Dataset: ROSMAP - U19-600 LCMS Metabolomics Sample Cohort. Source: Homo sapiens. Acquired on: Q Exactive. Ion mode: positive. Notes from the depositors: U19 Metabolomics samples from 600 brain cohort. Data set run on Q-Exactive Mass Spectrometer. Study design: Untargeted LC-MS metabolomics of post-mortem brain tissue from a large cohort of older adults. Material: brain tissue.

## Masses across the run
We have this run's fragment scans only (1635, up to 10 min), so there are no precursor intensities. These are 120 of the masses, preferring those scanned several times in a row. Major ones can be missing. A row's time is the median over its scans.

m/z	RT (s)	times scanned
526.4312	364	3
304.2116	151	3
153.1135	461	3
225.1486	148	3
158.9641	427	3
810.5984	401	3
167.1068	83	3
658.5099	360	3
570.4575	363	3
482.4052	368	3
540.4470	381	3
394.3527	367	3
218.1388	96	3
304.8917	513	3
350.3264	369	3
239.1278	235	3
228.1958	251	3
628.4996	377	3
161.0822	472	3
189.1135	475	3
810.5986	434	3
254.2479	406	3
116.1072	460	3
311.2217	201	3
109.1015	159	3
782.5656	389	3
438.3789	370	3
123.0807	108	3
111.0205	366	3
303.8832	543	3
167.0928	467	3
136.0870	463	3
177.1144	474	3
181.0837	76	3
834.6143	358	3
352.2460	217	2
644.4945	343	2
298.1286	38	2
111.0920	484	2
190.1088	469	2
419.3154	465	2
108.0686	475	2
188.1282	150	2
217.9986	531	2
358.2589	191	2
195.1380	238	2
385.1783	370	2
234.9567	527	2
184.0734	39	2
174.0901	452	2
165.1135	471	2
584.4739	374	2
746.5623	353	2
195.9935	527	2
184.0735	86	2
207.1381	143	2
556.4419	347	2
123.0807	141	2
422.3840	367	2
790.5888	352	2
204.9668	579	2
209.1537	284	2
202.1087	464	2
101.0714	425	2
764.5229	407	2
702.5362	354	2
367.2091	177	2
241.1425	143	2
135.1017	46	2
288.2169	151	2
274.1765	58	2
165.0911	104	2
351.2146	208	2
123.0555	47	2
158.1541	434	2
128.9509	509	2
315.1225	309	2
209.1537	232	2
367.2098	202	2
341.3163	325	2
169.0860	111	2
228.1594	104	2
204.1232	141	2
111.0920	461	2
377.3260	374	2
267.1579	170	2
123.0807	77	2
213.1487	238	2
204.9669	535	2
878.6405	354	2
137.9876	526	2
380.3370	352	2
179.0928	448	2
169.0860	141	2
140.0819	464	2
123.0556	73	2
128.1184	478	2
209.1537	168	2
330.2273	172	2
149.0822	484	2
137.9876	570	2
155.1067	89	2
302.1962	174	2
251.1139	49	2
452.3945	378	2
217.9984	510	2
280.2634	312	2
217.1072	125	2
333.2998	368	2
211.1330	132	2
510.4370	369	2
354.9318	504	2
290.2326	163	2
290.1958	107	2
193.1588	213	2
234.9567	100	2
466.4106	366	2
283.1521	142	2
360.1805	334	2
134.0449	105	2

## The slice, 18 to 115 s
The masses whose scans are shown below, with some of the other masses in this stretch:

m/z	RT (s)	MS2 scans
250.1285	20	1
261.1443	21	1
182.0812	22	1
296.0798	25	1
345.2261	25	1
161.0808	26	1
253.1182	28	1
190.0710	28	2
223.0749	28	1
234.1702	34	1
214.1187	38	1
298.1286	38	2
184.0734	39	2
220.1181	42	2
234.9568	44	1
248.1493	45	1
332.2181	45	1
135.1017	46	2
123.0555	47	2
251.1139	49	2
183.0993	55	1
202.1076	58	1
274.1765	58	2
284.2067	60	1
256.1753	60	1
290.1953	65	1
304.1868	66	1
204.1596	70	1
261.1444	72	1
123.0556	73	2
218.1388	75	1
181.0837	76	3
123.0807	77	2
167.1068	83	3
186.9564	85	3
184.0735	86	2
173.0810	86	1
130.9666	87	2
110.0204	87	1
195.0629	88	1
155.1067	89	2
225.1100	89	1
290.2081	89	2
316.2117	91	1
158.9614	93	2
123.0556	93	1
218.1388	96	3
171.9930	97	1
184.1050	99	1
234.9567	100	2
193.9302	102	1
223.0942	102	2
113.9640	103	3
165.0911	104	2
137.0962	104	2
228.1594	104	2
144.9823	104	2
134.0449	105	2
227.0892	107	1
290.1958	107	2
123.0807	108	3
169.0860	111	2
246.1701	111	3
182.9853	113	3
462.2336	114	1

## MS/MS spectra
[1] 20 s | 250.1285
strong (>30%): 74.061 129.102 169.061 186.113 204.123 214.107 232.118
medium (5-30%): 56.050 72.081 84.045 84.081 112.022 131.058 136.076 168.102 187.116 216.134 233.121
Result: Ion C10H20NO6+, likely [M+H]+ of C10H19NO6; structure open. Estimated probability 0.98. Likely class: Carboxylic acids and derivatives.
Candidates for C10H19NO6 [M+H]+, with the chance of each: 0.23 CC(C)C(NCC(=O)C(O)C(O)CO)C(=O)O; 0.04 CC(C)C(NCC1(O)OCC(O)C1O)C(=O)O (in silico); 0.04 O=C(O)C1CCCN1CC(O)C(O)C(O)CO; 0.69 something else
Fragment ions: 232.118 C10H18NO5+ (loss of H2O); 214.107 C10H16NO4+ (loss of 2 H2O); 204.123 C9H18NO4+ (loss of CH2O2); 186.113 C9H16NO3+ (loss of CH2O2 + H2O); 168.102 C9H14NO2+; 136.076 C8H10NO+; 84.081 C5H10N+; 84.045 C4H6NO+; 74.061 C3H8NO+; 72.081 C4H10N+; 56.050 C3H6N+

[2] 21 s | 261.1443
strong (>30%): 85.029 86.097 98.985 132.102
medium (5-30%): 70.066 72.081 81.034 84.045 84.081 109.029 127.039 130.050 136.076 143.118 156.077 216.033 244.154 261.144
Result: Ion C11H21N2O5+, likely [M+H]+ of C11H20N2O5; structure open. Estimated probability 0.85. Likely class: Carboxylic acids and derivatives.
Fragment ions: 261.144 C11H21N2O5+ precursor; 143.118 C7H15N2O+; 136.076 C8H10NO+; 132.102 C6H14NO2+; 130.050 C5H8NO3+; 127.039 C6H7O3+; 109.029 C6H5O2+; 86.097 C5H12N+; 85.029 C4H5O2+; 84.081 C5H10N+; 84.045 C4H6NO+; 81.034 C5H5O+; 72.081 C4H10N+; 70.066 C4H8N+

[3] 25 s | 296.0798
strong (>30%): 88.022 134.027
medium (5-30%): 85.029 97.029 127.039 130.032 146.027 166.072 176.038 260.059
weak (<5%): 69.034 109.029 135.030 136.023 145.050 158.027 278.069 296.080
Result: Ion C10H18NO7S+, likely [M+H]+ of C10H17NO7S; structure open. Estimated probability 0.95.
Candidates for C10H17NO7S [M+H]+, with the chance of each: 0.16 O=C(O)C1CSCN1C1OC(CO)C(O)C(O)C1O (in silico); 0.05 O=C(O)C1CSC(C2OC(CO)C(O)C(O)C2O)N1; 0.79 something else
Fragment ions: 296.080 C10H18NO7S+ precursor; 260.059 C10H14NO5S+ (loss of 2 H2O); 176.038 C6H10NO3S+; 166.072 C5H12NO5+; 146.027 C5H8NO2S+; 134.027 C4H8NO2S+; 130.032 C5H8NOS+; 127.039 C6H7O3+; 97.029 C5H5O2+; 88.022 C3H6NS+; 85.029 C4H5O2+

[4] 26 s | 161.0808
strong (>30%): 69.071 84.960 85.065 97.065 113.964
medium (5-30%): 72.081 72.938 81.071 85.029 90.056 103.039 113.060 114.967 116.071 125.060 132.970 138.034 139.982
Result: Ion C7H13O4+, likely [M+H]+ of C7H12O4; structure open. Estimated probability 0.97.
Fragment ions: 125.060 C7H9O2+ (loss of 2 H2O); 113.060 C6H9O2+ (loss of CH4O2); 103.039 C4H7O3+ (loss of C3H6O); 97.065 C6H9O+ (loss of CH2O2 + H2O); 85.065 C5H9O+ (loss of C2H4O3); 85.029 C4H5O2+ (loss of C3H8O2); 81.071 C6H9+ (loss of CH4O4); 69.071 C5H9+ (loss of C2H4O4)

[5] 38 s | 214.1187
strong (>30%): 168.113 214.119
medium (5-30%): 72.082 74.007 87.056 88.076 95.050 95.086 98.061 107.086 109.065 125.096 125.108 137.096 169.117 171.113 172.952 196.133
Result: Ion C9H16N3O3+, likely [M+H]+ of C9H15N3O3; structure open. Estimated probability 0.78.
Fragment ions: 214.119 C9H16N3O3+ precursor; 171.113 C8H15N2O2+ (loss of HNCO); 168.113 C8H14N3O+ (loss of CH2O2); 125.108 C7H13N2+ (loss of C2H3NO3); 125.096 C8H13O+ (loss of CH3N3O2); 109.065 C7H9O+; 107.086 C8H11+; 98.061 C5H8NO+; 95.086 C7H11+; 95.050 C6H7O+; 88.076 C4H10NO+; 87.056 C3H7N2O+; 72.082 C4H10N+

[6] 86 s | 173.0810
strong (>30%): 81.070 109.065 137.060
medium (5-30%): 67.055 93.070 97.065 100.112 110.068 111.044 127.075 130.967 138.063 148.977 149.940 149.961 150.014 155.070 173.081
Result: Ion C8H13O4+, likely [M+H]+ of C8H12O4; structure open. Estimated probability 0.81.
Fragment ions: 173.081 C8H13O4+ precursor; 155.070 C8H11O3+ (loss of H2O); 137.060 C8H9O2+ (loss of 2 H2O); 127.075 C7H11O2+ (loss of CH2O2); 111.044 C6H7O2+ (loss of C2H6O2); 109.065 C7H9O+ (loss of CH2O2 + H2O); 97.065 C6H9O+ (loss of C2H4O3); 93.070 C7H9+ (loss of CH4O4); 81.070 C6H9+ (loss of C2H4O4); 67.055 C5H7+

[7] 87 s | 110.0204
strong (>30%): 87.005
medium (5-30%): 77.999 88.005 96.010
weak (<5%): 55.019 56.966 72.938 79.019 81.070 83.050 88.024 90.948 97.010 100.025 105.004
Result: Reads as inorganic or metal-containing ion. A better scan would help confirm this. Estimated probability 0.89.

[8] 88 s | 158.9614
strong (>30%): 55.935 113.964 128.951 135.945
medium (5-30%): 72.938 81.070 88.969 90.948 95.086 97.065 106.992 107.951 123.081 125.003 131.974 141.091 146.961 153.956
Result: Reads as salt cluster ion. Estimated probability 0.80.

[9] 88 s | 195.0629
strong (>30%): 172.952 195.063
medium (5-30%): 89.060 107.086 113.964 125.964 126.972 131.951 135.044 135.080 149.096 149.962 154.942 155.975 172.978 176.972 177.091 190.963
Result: Elutes with scan 6, and the two masses fit one molecule, C8H12O4, as [M+H]+ there and [M+Na]+ here. That would make the ion C8H12NaO4+.

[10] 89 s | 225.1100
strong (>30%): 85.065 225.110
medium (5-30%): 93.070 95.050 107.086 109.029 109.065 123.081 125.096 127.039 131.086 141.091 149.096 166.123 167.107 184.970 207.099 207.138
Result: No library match. No confident formula. Losses from the precursor: H2O to 207.099. Small ions: 141.091 C8H13O2+, 125.096 C8H13O+, 85.065 C5H9O+.

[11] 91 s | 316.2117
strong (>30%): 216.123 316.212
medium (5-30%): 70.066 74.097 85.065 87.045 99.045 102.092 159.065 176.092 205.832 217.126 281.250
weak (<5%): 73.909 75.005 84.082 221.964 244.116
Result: Ion C16H30NO5+, likely [M+H]+ of C16H29NO5; structure open. Estimated probability 0.72.
Candidates for C16H29NO5 [M+H]+, with the chance of each: 0.21 COC(=O)CCC(=O)OCCN1C(C)(C)CC(O)CC1(C)C; 0.06 CC1(C)CC(O)CC(C)(C)N1CCOC(=O)CCCC(=O)O (in silico); 0.05 C=C(CC(=O)OC)OOCCN1C(C)(C)CC(O)CC1(C)C; 0.04 COC(=O)CCC(=O)OCCN1C(C)(C)CCC(O)C1(C)C; 0.64 something else
Fragment ions: 316.212 C16H30NO5+ precursor; 216.123 C10H18NO4+; 176.092 C7H14NO4+; 159.065 C7H11O4+; 102.092 C5H12NO+; 99.045 C5H7O2+; 87.045 C4H7O2+; 85.065 C5H9O+; 84.082 C5H10N+; 74.097 C4H12N+; 70.066 C4H8N+

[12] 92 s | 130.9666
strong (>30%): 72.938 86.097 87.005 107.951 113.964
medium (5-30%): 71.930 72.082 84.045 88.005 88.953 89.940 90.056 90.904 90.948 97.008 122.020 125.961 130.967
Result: Likely iron adduct ion: FeC2H5NO2+. Estimated probability 0.97.

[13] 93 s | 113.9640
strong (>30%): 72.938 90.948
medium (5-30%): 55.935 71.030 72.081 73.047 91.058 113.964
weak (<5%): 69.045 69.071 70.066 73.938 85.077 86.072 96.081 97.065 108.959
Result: Likely iron adduct ion: FeC2H4NO+. Estimated probability 0.97.

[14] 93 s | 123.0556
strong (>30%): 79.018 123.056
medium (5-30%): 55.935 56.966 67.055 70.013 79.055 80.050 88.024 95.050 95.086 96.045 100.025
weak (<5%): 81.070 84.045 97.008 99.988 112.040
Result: [M+H]+ of C6H6N2O, probably Nicotinamide, NC(=O)c1cccnc1.

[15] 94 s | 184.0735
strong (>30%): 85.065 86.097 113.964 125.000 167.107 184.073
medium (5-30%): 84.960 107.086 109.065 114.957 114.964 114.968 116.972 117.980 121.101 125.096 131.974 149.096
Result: Ion formula probably C5H15NO4P+.

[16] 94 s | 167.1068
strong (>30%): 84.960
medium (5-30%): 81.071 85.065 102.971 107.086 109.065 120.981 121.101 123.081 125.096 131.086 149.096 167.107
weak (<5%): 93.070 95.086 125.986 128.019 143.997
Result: Ion C10H15O2+, likely [M+H]+ of C10H14O2; structure open. Much of the strong signal is not assigned to this ion.

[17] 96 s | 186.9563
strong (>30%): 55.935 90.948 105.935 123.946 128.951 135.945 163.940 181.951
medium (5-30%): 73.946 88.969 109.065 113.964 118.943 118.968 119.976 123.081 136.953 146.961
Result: Reads as inorganic or metal-containing ion. Estimated probability 0.80.

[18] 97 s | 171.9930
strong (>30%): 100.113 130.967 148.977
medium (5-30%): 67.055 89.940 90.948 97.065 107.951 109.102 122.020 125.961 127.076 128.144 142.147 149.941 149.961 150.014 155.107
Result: Reads as inorganic or metal-containing ion. Estimated probability 0.80.

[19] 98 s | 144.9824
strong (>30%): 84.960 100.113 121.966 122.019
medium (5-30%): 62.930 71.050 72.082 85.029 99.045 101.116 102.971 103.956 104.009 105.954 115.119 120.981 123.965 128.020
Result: Reads as inorganic or metal-containing ion. Estimated probability 0.80.

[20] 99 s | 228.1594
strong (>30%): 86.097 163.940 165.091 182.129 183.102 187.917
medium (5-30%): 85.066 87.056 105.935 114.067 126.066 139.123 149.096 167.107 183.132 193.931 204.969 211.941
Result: Ion formula probably C12H22NO3+.

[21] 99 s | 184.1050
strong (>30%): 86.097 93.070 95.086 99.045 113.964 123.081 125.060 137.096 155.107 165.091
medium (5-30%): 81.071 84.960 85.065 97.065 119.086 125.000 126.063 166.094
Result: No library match. No confident formula. Small ions: 86.097 C5H12N+, 85.065 C5H9O+.

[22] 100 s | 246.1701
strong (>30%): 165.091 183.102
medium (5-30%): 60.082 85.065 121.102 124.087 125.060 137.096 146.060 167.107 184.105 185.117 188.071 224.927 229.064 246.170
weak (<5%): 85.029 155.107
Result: Ion C12H24NO4+, likely [M+NH4]+ of C12H20O4; structure open. Estimated probability 0.83.
Fragment ions: 246.170 C12H24NO4+ precursor; 185.117 C10H17O3+ (loss of C2H7NO); 183.102 C10H15O3+; 167.107 C10H15O2+; 165.091 C10H13O2+; 155.107 C9H15O2+ (loss of C3H9NO2); 137.096 C9H13O+; 125.060 C7H9O2+; 121.102 C9H13+; 85.065 C5H9O+; 85.029 C4H5O2+

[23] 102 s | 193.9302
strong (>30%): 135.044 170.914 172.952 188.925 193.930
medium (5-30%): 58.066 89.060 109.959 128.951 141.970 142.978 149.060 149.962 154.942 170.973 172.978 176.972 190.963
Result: Reads as inorganic or metal-containing ion. Estimated probability 0.80.

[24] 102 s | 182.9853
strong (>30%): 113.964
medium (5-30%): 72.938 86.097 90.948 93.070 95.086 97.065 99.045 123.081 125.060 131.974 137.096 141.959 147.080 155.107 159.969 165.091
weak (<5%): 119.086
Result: Likely iron adduct ion: FeC5H7N2O2+. Estimated probability 0.93.

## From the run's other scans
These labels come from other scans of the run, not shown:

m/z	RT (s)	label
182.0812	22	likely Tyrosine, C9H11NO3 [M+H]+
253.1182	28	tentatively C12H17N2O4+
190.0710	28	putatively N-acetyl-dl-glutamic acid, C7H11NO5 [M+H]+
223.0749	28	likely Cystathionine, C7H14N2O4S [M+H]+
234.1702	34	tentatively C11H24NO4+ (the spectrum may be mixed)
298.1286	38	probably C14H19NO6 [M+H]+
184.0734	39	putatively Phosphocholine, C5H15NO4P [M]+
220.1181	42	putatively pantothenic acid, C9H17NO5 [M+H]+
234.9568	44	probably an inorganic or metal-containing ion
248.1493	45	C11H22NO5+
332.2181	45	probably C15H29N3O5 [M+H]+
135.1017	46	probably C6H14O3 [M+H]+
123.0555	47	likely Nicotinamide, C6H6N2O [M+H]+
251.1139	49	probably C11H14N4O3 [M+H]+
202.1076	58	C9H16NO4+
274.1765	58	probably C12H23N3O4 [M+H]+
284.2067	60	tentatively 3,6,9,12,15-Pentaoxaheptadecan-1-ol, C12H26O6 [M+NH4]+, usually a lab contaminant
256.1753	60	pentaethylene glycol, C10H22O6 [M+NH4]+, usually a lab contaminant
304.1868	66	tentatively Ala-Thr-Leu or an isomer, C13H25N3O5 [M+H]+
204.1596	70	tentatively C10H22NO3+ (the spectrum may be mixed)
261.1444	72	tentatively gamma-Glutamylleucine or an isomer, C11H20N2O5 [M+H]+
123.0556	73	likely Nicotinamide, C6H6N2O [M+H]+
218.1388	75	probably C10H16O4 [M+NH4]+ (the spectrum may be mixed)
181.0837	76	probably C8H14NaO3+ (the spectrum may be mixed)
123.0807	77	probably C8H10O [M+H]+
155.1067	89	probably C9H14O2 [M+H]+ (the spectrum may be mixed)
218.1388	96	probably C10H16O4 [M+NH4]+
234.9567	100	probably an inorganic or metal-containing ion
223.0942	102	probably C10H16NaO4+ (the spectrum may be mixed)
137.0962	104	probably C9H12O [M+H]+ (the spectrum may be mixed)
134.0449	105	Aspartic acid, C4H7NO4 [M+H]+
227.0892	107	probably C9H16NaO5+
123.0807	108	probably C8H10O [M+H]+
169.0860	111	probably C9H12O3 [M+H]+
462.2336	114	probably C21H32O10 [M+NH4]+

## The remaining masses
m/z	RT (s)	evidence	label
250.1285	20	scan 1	probably C10H19NO6 [M+H]+
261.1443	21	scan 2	probably C11H20N2O5 [M+H]+
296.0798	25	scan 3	probably C10H17NO7S [M+H]+
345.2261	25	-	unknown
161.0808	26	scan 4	probably C7H12O4 [M+H]+
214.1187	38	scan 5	probably C9H15N3O3 [M+H]+
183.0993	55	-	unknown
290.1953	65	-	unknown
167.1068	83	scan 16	probably C10H14O2 [M+H]+ (the spectrum may be mixed)
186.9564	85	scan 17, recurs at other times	probably an inorganic or metal-containing ion (perhaps background, or a peak's tail)
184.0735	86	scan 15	tentatively C5H15NO4P+
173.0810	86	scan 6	probably C8H12O4 [M+H]+
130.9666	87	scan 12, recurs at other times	probably an iron adduct ion (perhaps background, or a peak's tail)
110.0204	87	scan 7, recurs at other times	probably an inorganic or metal-containing ion (perhaps background, or a peak's tail)
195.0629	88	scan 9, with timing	probably [M+Na]+ of the molecule that gives 173.0810 (C8H12O4)
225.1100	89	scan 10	unknown
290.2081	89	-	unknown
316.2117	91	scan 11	probably C16H29NO5 [M+H]+
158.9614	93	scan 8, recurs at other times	probably a salt cluster ion (perhaps background, or a peak's tail)
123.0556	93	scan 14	likely Nicotinamide, C6H6N2O [M+H]+
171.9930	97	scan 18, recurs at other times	probably an inorganic or metal-containing ion (perhaps background, or a peak's tail)
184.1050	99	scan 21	unknown
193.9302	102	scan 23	probably an inorganic or metal-containing ion
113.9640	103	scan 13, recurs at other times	probably an iron adduct ion (perhaps background, or a peak's tail)
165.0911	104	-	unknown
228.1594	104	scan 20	tentatively C12H22NO3+
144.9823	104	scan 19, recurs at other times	probably an inorganic or metal-containing ion (perhaps background, or a peak's tail)
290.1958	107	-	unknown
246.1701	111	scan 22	probably C12H20O4 [M+NH4]+
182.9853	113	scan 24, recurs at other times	probably an iron adduct ion (perhaps background, or a peak's tail)

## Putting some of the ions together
- At 86 s, 2 masses probably come from one molecule, C8H12O4: 173.0810 [M+H]+ and 195.0629 [M+Na]+.